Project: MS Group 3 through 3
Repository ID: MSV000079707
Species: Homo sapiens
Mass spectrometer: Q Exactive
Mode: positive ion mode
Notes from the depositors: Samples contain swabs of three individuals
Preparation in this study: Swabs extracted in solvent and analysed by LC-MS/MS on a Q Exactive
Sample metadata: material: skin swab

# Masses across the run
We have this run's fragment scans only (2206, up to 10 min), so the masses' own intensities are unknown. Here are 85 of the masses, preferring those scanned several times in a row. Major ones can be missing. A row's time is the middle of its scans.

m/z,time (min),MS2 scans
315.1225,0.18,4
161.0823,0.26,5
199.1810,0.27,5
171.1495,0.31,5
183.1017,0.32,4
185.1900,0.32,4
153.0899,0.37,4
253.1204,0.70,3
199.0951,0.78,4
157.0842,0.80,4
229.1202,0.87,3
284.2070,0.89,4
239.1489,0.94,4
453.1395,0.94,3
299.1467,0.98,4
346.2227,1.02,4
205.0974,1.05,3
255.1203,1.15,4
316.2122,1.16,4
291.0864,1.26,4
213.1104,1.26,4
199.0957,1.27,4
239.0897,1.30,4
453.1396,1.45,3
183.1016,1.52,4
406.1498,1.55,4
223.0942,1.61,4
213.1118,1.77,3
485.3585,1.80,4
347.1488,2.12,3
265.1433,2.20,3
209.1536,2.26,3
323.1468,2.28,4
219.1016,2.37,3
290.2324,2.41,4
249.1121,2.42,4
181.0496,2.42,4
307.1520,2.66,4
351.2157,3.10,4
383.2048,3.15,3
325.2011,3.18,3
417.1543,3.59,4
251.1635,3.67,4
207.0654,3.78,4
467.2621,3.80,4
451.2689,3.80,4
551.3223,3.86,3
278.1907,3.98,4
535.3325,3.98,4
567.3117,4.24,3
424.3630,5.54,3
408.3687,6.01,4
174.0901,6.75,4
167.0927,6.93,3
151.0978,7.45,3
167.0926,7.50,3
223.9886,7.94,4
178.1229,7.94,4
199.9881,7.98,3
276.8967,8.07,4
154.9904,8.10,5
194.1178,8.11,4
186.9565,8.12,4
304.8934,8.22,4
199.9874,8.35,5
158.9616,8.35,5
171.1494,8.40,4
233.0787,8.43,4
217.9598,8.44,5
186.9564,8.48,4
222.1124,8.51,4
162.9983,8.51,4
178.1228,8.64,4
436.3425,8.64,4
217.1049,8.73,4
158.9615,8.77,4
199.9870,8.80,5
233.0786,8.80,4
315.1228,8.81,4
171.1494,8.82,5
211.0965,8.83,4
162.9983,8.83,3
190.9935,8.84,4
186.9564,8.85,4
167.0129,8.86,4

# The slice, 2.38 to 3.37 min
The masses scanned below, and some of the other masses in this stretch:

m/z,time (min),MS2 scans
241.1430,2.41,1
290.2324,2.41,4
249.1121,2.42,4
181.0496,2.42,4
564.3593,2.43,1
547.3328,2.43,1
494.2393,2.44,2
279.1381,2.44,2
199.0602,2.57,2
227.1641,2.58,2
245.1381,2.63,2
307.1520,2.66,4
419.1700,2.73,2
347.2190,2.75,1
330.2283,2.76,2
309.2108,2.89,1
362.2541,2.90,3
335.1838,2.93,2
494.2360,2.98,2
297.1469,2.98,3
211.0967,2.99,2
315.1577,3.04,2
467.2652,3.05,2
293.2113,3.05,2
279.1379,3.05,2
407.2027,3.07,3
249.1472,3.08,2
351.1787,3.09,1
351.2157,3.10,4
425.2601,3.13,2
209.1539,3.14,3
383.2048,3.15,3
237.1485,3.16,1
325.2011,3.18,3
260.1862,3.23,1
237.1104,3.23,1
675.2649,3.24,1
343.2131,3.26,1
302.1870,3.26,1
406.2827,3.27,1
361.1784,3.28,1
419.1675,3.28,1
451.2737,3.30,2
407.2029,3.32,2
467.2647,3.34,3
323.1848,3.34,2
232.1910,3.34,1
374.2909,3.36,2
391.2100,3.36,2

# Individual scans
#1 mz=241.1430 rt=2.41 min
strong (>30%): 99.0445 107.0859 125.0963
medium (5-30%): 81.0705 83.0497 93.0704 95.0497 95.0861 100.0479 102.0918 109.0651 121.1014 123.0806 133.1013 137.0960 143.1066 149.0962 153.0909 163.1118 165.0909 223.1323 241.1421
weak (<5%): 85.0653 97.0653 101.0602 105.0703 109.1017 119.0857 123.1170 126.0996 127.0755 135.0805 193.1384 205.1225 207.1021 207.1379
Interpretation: Likely formula C13H20O4 ([M+H]+, ion C13H21O4+). Confidence 0.83.
Ranked candidates for C13H20O4 [M+H]+:
0.13 6,6-dimethylundecane-2,5,7,10-tetrone, CC(=O)CCC(=O)C(C)(C)C(=O)CCC(C)=O (in silico)
0.08 tridecane-2,5,9,12-tetrone, CC(=O)CCC(=O)CCCC(=O)CCC(C)=O
0.03 CC12CCC3(OO1)C(C)(C)CCC(=O)C3(C)O2
0.76 not listed
Peak assignments:
m/z 81.0705 C6H9+
m/z 83.0497 C5H7O+
m/z 85.0653 C5H9O+
m/z 93.0704 C7H9+
m/z 95.0497 C6H7O+
m/z 95.0861 C7H11+
m/z 97.0653 C6H9O+
m/z 99.0445 C5H7O2+
m/z 107.0859 C8H11+
m/z 109.0651 C7H9O+
m/z 119.0857 C9H11+
m/z 121.1014 C9H13+
m/z 123.1170 C9H15+
m/z 127.0755 C7H11O2+
m/z 133.1013 C10H13+
m/z 137.0960 C9H13O+
m/z 143.1066 C8H15O2+ loss of C5H6O2
m/z 149.0962 C10H13O+ loss of C3H8O3
m/z 153.0909 C9H13O2+ loss of C4H8O2
m/z 163.1118 C11H15O+ loss of C2H6O3
m/z 165.0909 C10H13O2+ loss of C3H8O2
m/z 205.1225 C13H17O2+ loss of 2 H2O
m/z 241.1421 C13H21O4+ precursor

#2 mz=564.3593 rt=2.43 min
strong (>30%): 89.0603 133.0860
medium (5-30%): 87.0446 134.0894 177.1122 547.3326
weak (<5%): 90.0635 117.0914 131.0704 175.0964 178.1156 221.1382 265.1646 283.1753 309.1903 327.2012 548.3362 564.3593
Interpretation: Level 2: dodecaethylene glycol | C24H50O13 | [M+NH4]+ | OCCOCCOCCOCCOCCOCCOCCOCCOCCOCCOCCOCCO.
Peak assignments:
m/z 87.0446 C4H7O2+
m/z 89.0603 C4H9O2+ (*CCOCCO)
m/z 117.0914 C6H13O2+
m/z 131.0704 C6H11O3+
m/z 133.0860 C6H13O3+ (*CCOCCOCCO)
m/z 175.0964 C8H15O4+
m/z 177.1122 C8H17O4+ (*CCOCCOCCOCCO)
m/z 221.1382 C10H21O5+ (*CCOCCOCCOCCOCCO)
m/z 265.1646 C12H25O6+ (*CCOCCOCCOCCOCCOCCO)
m/z 309.1903 C14H29O7+ (*CCOCCOCCOCCOCCOCCOCCO)
m/z 547.3326 C24H51O13+ loss of NH3
m/z 564.3593 C24H54NO13+ precursor

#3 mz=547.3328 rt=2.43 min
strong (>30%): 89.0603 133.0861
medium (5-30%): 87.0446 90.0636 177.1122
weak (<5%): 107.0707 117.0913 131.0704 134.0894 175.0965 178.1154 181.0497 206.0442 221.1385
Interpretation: Appears at about the same time as scan 2, and together they fit one molecule, C24H50O13, as [M+NH4]+ there and [M+H]+ here. That would make the ion C24H51O13+.
Peak assignments:
m/z 87.0446 C4H7O2+
m/z 89.0603 C4H9O2+
m/z 133.0861 C6H13O3+
m/z 177.1122 C8H17O4+

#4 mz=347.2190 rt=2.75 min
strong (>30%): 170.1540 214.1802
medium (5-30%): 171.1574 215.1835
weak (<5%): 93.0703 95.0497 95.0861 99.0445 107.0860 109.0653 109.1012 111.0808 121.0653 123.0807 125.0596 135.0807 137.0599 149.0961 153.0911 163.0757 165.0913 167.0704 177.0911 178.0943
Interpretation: Tentative composition C19H32NaO4+. This spectrum alone may not be enough to confirm it. Much of the strong signal is not assigned to this ion.

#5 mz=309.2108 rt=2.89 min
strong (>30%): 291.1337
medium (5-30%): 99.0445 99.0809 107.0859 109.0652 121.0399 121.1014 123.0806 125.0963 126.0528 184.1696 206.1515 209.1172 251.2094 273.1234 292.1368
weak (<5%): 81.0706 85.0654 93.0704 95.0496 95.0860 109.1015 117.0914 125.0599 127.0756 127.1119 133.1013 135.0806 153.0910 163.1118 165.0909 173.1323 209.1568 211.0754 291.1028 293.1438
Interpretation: Small ions: 121.1014 C9H13+, 109.0652 C7H9O+, 107.0859 C8H11+, 99.0809 C6H11O+, 99.0445 C5H7O2+.

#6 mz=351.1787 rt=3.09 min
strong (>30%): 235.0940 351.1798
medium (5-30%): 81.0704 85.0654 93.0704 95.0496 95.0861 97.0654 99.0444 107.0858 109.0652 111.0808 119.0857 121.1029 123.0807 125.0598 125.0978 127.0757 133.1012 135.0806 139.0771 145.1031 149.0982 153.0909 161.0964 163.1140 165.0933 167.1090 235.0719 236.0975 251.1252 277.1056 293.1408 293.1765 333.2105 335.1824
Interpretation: Likely formula C17H28O6 ([M+Na]+, ion C17H28NaO6+). This scan alone may not settle the call. Confidence 0.72.
Peak assignments:
m/z 81.0704 C6H9+
m/z 85.0654 C5H9O+
m/z 93.0704 C7H9+
m/z 95.0496 C6H7O+
m/z 95.0861 C7H11+
m/z 97.0654 C6H9O+
m/z 99.0444 C5H7O2+
m/z 107.0858 C8H11+
m/z 109.0652 C7H9O+
m/z 111.0808 C7H11O+
m/z 119.0857 C9H11+
m/z 125.0598 C7H9O2+
m/z 127.0757 C7H11O2+
m/z 133.1012 C10H13+
m/z 135.0806 C9H11O+
m/z 153.0909 C9H13O2+
m/z 161.0964 C11H13O+
m/z 235.0940 C11H16NaO4+
m/z 251.1252 C12H20NaO4+
m/z 277.1056 C13H18NaO5+ loss of C4H10O
m/z 293.1765 C17H25O4+
m/z 351.1798 C17H28NaO6+ precursor

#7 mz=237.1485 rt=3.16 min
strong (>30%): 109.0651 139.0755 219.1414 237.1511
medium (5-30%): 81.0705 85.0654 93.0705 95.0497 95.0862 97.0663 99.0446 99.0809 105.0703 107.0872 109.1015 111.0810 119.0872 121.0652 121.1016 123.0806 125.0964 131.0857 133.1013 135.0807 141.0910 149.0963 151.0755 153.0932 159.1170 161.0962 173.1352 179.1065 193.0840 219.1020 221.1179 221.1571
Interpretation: Small ions: 159.1170 C12H15+, 149.0963 C10H13O+, 135.0807 C9H11O+, 133.1013 C10H13+, 131.0857 C10H11+, 121.1016 C9H13+, 121.0652 C8H9O+, 111.0810 C7H11O+, 109.1015 C8H13+, 109.0651 C7H9O+, 105.0703 C8H9+, 99.0809 C6H11O+, 99.0446 C5H7O2+, 95.0862 C7H11+, 95.0497 C6H7O+, 93.0705 C7H9+, 85.0654 C5H9O+, 81.0705 C6H9+.

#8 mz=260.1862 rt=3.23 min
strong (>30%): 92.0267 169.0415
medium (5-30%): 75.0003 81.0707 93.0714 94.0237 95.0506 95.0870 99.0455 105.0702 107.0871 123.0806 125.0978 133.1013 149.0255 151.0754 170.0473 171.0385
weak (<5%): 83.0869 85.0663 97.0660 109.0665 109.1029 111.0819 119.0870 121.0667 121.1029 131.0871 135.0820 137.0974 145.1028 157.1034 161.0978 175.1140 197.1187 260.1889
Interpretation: Tentative composition C13H26NO4+. This scan alone may not settle the call. Much of the strong signal is not assigned to this ion.

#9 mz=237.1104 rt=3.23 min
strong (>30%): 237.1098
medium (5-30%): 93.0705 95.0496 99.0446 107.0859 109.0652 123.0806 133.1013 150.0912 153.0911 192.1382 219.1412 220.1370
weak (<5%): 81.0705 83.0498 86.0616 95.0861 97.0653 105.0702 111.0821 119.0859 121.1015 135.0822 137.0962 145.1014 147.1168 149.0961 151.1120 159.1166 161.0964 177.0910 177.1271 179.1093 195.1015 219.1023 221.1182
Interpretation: Tentative composition C11H18NaO4+. This spectrum alone may not be enough to confirm it. Confidence 0.68.
Peak assignments:
m/z 81.0705 C6H9+
m/z 83.0498 C5H7O+
m/z 93.0705 C7H9+
m/z 95.0496 C6H7O+
m/z 95.0861 C7H11+
m/z 97.0653 C6H9O+
m/z 99.0446 C5H7O2+
m/z 105.0702 C8H9+
m/z 107.0859 C8H11+
m/z 109.0652 C7H9O+
m/z 119.0859 C9H11+
m/z 121.1015 C9H13+
m/z 133.1013 C10H13+
m/z 137.0962 C9H13O+
m/z 145.1014 C11H13+
m/z 149.0961 C10H13O+
m/z 151.1120 C10H15O+ loss of CH3NaO3
m/z 153.0911 C9H13O2+ loss of C2H5NaO2
m/z 161.0964 C11H13O+
m/z 177.0910 C11H13O2+
m/z 195.1015 C11H15O3+
m/z 237.1098 C11H18NaO4+ precursor

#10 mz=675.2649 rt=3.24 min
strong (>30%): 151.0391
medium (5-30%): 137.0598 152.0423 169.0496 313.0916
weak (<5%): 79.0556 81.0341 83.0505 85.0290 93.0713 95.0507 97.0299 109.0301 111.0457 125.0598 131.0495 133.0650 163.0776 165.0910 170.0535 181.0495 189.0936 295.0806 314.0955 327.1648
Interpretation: [M+H]+ of C34H42O14; a weak lead is COc1cc(CC(CO)C(CO)Cc2ccc(OC3OC(COC(=O)c4ccc(O)c(OC)c4)C(O)C(O)C3O)c(OC)c2)ccc1O or something close to it. Confidence 0.52. Class: Lignan glycosides.
Ranked candidates for C34H42O14 [M+H]+:
0.41 COc1cc(CC(CO)C(CO)Cc2ccc(OC3OC(COC(=O)c4ccc(O)c(OC)c4)C(O)C(O)C3O)c(OC)c2)ccc1O
0.59 not listed
Peak assignments:
m/z 125.0598 C7H9O2+
m/z 137.0598 C8H9O2+
m/z 151.0391 C8H7O3+
m/z 169.0496 C8H9O4+
m/z 313.0916 C14H17O8+

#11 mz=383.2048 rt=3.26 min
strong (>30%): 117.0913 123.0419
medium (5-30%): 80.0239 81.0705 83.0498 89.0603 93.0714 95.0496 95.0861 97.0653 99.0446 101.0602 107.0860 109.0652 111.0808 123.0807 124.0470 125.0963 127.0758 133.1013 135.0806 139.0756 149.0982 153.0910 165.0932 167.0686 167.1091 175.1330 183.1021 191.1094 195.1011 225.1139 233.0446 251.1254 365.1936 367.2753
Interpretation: Formula candidates: C18H32NaO7+, score 0.37. Small ions: 135.0806 C9H11O+, 133.1013 C10H13+, 127.0758 C7H11O2+, 117.0913 C6H13O2+, 111.0808 C7H11O+, 109.0652 C7H9O+, 107.0860 C8H11+, 101.0602 C5H9O2+, 99.0446 C5H7O2+, 97.0653 C6H9O+, 95.0861 C7H11+, 95.0496 C6H7O+, 89.0603 C4H9O2+, 83.0498 C5H7O+, 81.0705 C6H9+, 80.0239 C3H2N3+.

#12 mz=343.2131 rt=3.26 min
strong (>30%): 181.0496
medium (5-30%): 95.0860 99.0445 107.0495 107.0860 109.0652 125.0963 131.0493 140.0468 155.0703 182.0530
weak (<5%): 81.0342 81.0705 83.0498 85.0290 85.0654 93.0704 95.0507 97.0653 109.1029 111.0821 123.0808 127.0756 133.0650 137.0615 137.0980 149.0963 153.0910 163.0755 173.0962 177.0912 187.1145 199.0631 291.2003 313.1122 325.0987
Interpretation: Tentative composition C18H31O6+. Another ion of the same compound would help confirm this. Confidence 0.58.
Peak assignments:
m/z 81.0705 C6H9+
m/z 85.0290 C4H5O2+
m/z 93.0704 C7H9+
m/z 95.0860 C7H11+
m/z 99.0445 C5H7O2+
m/z 107.0495 C7H7O+
m/z 107.0860 C8H11+
m/z 109.0652 C7H9O+
m/z 131.0493 C9H7O+
m/z 155.0703 C8H11O3+
m/z 163.0755 C10H11O2+
m/z 173.0962 C12H13O+
m/z 181.0496 C9H9O4+

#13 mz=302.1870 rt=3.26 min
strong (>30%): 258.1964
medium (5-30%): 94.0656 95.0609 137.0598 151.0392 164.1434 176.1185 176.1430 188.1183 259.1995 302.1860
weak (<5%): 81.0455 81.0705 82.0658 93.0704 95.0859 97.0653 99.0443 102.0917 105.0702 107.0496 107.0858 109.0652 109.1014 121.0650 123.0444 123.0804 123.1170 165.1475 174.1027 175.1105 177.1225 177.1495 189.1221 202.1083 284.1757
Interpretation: Formula candidates: C17H24N3O2+, score 0.60. If right, neutral C17H23N3O2, [M+H]+. Assuming C17H24N3O2+: assigned ions: 258.1964 C16H24N3+, 188.1183 C11H14N3+, 176.1430 C12H18N+, 176.1185 C10H14N3+, 164.1434 C11H18N+, 137.0598 C8H9O2+, 107.0496 C7H7O+, 95.0609 C5H7N2+, 94.0656 C6H8N+.

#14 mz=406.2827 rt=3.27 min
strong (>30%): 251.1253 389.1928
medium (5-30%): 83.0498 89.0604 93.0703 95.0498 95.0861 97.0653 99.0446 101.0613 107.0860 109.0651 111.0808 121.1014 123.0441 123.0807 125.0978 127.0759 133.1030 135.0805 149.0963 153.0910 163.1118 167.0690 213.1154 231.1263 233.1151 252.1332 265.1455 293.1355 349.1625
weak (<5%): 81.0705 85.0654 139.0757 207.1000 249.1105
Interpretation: Small ions: 149.0963 C10H13O+, 127.0759 C7H11O2+, 121.1014 C9H13+, 111.0808 C7H11O+, 109.0651 C7H9O+, 107.0860 C8H11+, 99.0446 C5H7O2+, 97.0653 C6H9O+, 95.0861 C7H11+, 95.0498 C6H7O+, 93.0703 C7H9+, 89.0604 C4H9O2+, 83.0498 C5H7O+.

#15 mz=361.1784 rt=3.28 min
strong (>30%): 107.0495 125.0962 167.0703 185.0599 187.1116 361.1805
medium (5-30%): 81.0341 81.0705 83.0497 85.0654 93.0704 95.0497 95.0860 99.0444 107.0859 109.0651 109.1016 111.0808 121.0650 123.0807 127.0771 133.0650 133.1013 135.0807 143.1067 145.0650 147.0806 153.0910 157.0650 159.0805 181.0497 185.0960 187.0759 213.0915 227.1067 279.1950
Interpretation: Formula candidates: C17H30O6P+, score 0.40; C24H25O3+, score 0.15. Small ions: 135.0807 C9H11O+, 133.1013 C10H13+, 121.0650 C8H9O+, 111.0808 C7H11O+, 109.1016 C8H13+, 109.0651 C7H9O+, 107.0859 C8H11+, 107.0495 C7H7O+, 99.0444 C5H7O2+, 95.0860 C7H11+, 95.0497 C6H7O+, 93.0704 C7H9+, 85.0654 C5H9O+, 83.0497 C5H7O+, 81.0705 C6H9+, 81.0341 C5H5O+.

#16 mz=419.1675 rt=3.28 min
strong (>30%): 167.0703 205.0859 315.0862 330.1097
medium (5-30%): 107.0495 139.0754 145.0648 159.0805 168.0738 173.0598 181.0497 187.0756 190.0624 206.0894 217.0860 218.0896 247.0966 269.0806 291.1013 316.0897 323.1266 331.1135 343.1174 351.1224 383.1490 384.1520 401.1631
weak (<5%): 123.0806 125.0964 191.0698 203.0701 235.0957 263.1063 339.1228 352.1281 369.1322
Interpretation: [M+H]+ of C22H26O8; probably syringaresinol, COc1cc(C2OCC3C(c4cc(OC)c(O)c(OC)c4)OCC23)cc(OC)c1O or a near isomer. Confidence 0.79.
Ranked candidates for C22H26O8 [M+H]+:
0.33 syringaresinol, COc1cc(C2OCC3C(c4cc(OC)c(O)c(OC)c4)OCC23)cc(OC)c1O
0.67 not listed
Peak assignments:
m/z 107.0495 C7H7O+
m/z 139.0754 C8H11O2+
m/z 145.0648 C10H9O+
m/z 159.0805 C11H11O+
m/z 167.0703 C9H11O3+
m/z 173.0598 C11H9O2+
m/z 181.0497 C9H9O4+
m/z 187.0756 C12H11O2+
m/z 191.0698 C11H11O3+
m/z 203.0701 C12H11O3+
m/z 205.0859 C12H13O3+
m/z 217.0860 C13H13O3+
m/z 247.0966 C14H15O4+
m/z 269.0806 C16H13O4+
m/z 291.1013 C19H15O3+
m/z 315.0862 C17H15O6+
m/z 330.1097 C18H18O6+•
m/z 339.1228 C20H19O5+
m/z 343.1174 C19H19O6+ loss of C3H8O2
m/z 351.1224 C21H19O5+
m/z 383.1490 C22H23O6+ loss of 2 H2O

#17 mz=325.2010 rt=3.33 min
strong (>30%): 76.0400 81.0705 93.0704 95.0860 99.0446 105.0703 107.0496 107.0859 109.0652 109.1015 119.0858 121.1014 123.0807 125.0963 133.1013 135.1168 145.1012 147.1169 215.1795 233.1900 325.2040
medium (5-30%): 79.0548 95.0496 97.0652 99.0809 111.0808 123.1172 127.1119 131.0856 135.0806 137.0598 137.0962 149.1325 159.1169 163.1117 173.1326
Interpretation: Ion formula C18H29O5+; adduct and structure open. This scan alone may not settle the call. Confidence 0.95.
Peak assignments:
m/z 79.0548 C6H7+
m/z 81.0705 C6H9+
m/z 93.0704 C7H9+
m/z 95.0496 C6H7O+
m/z 95.0860 C7H11+
m/z 97.0652 C6H9O+
m/z 99.0446 C5H7O2+
m/z 99.0809 C6H11O+
m/z 105.0703 C8H9+
m/z 107.0496 C7H7O+
m/z 107.0859 C8H11+
m/z 109.0652 C7H9O+
m/z 109.1015 C8H13+
m/z 111.0808 C7H11O+
m/z 119.0858 C9H11+
m/z 121.1014 C9H13+
m/z 123.1172 C9H15+
m/z 127.1119 C8H15O+
m/z 131.0856 C10H11+
m/z 133.1013 C10H13+
m/z 135.0806 C9H11O+
m/z 135.1168 C10H15+
m/z 137.0598 C8H9O2+
m/z 137.0962 C9H13O+
m/z 145.1012 C11H13+
m/z 147.1169 C11H15+
m/z 149.1325 C11H17+
m/z 159.1169 C12H15+
m/z 163.1117 C11H15O+
m/z 173.1326 C13H17+
m/z 215.1795 C16H23+
m/z 233.1900 C16H25O+ loss of C2H4O4
m/z 325.2040 C18H29O5+ precursor

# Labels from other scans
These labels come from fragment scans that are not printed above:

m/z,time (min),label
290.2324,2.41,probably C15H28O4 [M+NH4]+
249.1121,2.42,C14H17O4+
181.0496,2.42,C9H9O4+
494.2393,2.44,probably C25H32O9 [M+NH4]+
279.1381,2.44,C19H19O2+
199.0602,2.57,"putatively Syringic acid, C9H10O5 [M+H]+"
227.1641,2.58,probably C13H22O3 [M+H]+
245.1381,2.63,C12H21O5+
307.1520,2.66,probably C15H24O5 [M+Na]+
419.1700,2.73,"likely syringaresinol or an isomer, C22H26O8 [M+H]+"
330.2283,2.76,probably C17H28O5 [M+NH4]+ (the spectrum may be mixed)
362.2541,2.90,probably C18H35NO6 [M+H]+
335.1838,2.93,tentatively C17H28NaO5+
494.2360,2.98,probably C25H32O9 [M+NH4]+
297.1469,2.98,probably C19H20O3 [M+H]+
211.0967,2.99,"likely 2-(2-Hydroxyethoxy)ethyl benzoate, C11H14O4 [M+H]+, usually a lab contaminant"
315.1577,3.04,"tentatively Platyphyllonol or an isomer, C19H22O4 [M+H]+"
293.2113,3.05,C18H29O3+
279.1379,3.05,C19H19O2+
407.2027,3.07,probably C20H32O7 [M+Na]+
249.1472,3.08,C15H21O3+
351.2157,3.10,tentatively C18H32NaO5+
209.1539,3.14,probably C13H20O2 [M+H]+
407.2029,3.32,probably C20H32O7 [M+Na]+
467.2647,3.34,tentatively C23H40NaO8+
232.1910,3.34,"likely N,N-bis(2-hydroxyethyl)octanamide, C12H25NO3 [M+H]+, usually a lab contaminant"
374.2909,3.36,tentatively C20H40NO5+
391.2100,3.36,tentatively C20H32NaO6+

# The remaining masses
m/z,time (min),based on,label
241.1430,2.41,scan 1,probably C13H20O4 [M+H]+
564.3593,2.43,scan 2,"putatively dodecaethylene glycol, C24H50O13 [M+NH4]+, usually a lab contaminant"
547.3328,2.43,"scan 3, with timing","probably [M+H]+ of the molecule that gives 564.3593 (putatively dodecaethylene glycol), usually a lab contaminant"
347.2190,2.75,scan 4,tentatively C19H32NaO4+ (the spectrum may be mixed)
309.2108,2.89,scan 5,unknown
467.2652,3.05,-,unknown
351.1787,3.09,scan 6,probably C17H28O6 [M+Na]+
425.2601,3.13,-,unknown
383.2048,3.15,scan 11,unknown
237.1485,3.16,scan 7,unknown
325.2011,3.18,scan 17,probably C18H29O5+
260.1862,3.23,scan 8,tentatively C13H26NO4+ (the spectrum may be mixed)
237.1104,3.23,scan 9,tentatively C11H18NaO4+
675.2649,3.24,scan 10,"tentatively COc1cc(CC(CO)C(CO)Cc2ccc(OC3OC(COC(=O)c4ccc(O)c(OC)c4)C(O)C(O)C3O)c(OC)c2)ccc1O or an isomer, C34H42O14 [M+H]+"
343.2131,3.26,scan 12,tentatively C18H31O6+
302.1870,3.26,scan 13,unknown
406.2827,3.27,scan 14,unknown
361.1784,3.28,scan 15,unknown
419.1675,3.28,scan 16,"likely syringaresinol or an isomer, C22H26O8 [M+H]+"
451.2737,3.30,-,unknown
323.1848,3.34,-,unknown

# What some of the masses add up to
- At 2.43 min, 2 masses probably come from one molecule, putatively dodecaethylene glycol (C24H50O13), usually a lab contaminant: 564.3593 [M+NH4]+ and 547.3328 [M+H]+.